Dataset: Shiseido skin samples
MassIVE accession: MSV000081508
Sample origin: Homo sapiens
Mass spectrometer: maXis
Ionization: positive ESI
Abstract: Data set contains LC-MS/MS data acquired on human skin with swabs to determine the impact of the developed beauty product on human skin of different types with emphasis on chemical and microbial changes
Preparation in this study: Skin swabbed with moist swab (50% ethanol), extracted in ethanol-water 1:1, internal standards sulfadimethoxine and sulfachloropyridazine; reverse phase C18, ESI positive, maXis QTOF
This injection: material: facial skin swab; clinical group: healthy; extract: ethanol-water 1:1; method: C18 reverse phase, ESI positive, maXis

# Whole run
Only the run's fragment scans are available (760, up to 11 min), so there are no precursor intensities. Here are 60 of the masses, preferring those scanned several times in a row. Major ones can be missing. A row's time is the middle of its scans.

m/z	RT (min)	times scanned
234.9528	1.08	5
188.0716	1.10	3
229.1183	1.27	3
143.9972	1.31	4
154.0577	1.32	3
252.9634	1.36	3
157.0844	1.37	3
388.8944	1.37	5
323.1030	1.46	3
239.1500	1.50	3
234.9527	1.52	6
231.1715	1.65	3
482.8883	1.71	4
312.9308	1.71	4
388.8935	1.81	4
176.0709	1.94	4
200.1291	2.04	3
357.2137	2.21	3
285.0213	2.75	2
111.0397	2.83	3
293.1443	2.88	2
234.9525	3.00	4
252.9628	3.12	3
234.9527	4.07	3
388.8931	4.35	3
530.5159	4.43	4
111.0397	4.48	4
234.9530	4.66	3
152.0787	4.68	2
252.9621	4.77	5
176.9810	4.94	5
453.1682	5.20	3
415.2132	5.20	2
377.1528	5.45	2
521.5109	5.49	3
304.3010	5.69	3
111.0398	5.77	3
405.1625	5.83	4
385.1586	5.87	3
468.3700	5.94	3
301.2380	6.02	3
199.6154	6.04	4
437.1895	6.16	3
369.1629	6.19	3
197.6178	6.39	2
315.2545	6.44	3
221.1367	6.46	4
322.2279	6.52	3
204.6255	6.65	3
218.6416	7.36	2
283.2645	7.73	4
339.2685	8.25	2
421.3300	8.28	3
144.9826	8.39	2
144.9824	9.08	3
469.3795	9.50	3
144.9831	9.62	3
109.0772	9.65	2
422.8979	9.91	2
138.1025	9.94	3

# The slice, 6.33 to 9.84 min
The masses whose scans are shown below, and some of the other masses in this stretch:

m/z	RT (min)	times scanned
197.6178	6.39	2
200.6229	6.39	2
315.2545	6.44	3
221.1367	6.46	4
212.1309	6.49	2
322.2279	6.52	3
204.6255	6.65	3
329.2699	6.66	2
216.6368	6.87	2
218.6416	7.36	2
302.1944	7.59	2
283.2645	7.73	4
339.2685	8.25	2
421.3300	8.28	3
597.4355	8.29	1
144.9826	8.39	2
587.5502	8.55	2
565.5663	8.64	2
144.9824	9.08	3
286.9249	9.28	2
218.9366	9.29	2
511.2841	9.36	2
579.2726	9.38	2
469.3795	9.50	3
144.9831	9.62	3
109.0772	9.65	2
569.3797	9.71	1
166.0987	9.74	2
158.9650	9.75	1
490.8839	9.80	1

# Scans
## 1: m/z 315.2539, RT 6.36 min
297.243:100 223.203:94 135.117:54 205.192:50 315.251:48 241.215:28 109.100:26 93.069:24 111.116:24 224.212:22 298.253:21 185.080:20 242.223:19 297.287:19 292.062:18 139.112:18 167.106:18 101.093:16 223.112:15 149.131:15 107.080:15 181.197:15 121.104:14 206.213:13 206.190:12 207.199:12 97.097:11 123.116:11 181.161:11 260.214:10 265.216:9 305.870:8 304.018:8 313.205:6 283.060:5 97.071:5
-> Ion C18H35O4+, likely [M+H]+ of C18H34O4; structure open. Confidence 0.88. Likely class: Glycerolipids.
Peaks: 315.251: C18H35O4+ precursor; 297.243: C18H33O3+ (H2O lost); 265.216: C17H29O2+; 241.215: C15H29O2+ (C3H6O2 lost); 181.197: C13H25+ (C5H10O4 lost); 181.161: C12H21O+ (C6H14O3 lost); 167.106: C10H15O2+; 149.131: C11H17+; 139.112: C9H15O+ (C9H20O3 lost); 135.117: C10H15+; 123.116: C9H15+ (C9H20O4 lost); 111.116: C8H15+; 109.100: C8H13+; 93.069: C7H9+

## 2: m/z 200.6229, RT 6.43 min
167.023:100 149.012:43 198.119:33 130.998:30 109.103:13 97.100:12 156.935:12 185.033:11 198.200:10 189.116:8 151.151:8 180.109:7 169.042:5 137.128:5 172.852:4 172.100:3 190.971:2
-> No annotation.

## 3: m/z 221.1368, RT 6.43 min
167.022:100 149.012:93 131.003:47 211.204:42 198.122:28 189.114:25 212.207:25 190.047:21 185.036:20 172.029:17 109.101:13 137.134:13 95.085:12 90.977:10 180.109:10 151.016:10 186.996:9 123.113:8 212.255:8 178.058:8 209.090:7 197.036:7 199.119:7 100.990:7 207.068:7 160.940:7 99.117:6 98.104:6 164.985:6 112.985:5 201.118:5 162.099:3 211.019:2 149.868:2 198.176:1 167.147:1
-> Fragments with one fitting formula: 137.134 C10H17+, 99.117 C7H15+.

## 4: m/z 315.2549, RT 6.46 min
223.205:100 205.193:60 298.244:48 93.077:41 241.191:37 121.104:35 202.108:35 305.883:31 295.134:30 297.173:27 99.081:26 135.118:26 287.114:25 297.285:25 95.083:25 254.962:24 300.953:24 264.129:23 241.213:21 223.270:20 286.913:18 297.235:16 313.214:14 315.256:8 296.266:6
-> Ion formula C18H35O4+; adduct and structure open. A better scan would help confirm this. Much of the strong signal is not assigned to this ion.

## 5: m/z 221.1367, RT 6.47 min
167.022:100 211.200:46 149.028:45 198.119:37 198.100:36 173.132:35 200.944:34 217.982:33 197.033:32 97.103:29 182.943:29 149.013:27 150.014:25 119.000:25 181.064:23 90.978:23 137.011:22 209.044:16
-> Losses from the precursor: CH4S to 173.132. Fragments with one fitting formula: 97.103 C7H13+.

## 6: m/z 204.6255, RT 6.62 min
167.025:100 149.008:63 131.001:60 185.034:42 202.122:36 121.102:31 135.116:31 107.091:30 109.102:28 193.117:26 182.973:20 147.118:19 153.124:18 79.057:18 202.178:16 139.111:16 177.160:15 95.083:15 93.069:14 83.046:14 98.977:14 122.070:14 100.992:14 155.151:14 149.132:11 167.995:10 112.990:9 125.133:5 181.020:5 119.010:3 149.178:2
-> No annotation.

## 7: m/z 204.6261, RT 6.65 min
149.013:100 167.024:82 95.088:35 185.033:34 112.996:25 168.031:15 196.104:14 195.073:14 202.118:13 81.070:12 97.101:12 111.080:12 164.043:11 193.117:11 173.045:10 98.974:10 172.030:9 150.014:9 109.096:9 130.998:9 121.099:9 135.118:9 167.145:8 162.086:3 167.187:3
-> Unassigned.

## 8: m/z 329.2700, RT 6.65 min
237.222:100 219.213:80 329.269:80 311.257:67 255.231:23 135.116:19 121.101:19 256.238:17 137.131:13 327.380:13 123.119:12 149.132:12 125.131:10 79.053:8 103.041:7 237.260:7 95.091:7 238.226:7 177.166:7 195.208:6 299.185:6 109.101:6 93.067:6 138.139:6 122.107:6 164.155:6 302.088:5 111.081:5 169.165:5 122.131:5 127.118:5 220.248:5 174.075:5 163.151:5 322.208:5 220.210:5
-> Likely the lipid MG 16:1 (C19H36O4, [M+H]+). Confidence 0.74.
Peaks: 329.269: C19H37O4+ precursor; 311.257: C19H35O3+ (H2O lost); 255.231: C16H31O2+ (C3H6O2 lost); 237.260: C17H33+ (C2H4O4 lost); 237.222: C16H29O+ (C3H8O3 lost); 219.213: C16H27+; 177.166: C13H21+; 149.132: C11H17+; 135.116: C10H15+; 125.131: C9H17+; 123.119: C9H15+; 121.101: C9H13+; 111.081: C7H11O+; 109.101: C8H13+; 103.041: C4H7O3+; 79.053: C6H7+

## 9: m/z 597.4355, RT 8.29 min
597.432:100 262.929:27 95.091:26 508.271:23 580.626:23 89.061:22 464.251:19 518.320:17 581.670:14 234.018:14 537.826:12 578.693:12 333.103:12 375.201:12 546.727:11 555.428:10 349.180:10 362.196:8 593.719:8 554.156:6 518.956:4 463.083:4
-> Losses from the precursor: C2H2O to 555.428. Fragments with one fitting formula: 89.061 C4H9O2+.

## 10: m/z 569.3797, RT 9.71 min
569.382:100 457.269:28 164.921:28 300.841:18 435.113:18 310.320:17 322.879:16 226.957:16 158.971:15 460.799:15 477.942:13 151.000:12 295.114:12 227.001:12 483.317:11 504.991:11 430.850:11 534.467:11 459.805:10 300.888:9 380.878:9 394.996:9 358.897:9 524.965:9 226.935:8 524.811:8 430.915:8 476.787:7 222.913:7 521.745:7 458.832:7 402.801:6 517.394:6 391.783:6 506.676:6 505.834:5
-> Ion formula probably C33H54NaO6+. Another ion of the same compound would help confirm this. Much of the strong signal is not assigned to this ion.

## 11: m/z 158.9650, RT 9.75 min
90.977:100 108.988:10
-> Likely salt cluster ion. Confidence 0.97.

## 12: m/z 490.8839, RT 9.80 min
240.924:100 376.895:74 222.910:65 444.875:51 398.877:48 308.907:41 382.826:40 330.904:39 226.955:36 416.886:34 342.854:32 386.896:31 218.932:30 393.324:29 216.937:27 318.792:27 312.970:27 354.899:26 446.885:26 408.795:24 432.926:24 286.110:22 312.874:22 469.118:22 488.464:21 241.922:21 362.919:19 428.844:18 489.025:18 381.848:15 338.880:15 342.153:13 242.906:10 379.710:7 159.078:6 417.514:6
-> Losses from the precursor: CH2O2 to 444.875, C2H2O3 to 416.886.

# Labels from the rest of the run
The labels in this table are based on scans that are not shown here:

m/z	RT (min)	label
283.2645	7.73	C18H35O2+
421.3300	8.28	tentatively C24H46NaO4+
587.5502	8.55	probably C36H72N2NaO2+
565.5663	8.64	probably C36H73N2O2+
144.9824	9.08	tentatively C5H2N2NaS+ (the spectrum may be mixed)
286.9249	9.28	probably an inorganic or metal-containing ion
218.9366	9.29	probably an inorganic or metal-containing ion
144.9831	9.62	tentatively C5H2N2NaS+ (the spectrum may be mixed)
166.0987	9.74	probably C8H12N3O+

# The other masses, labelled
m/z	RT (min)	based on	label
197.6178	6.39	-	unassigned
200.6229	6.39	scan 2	unassigned
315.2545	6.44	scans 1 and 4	probably C18H34O4 [M+H]+
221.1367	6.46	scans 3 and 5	unassigned
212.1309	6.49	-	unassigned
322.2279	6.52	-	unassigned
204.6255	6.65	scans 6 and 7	unassigned
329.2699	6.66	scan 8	likely MG 16:1, C19H36O4 [M+H]+
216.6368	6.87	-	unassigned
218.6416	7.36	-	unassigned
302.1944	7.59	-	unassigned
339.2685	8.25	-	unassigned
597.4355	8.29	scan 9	unassigned
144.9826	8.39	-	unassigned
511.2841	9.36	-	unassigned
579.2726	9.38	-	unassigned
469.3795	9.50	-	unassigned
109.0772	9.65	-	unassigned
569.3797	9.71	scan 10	tentatively C33H54NaO6+ (the spectrum may be mixed)
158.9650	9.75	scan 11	probably a salt cluster ion
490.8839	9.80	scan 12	unassigned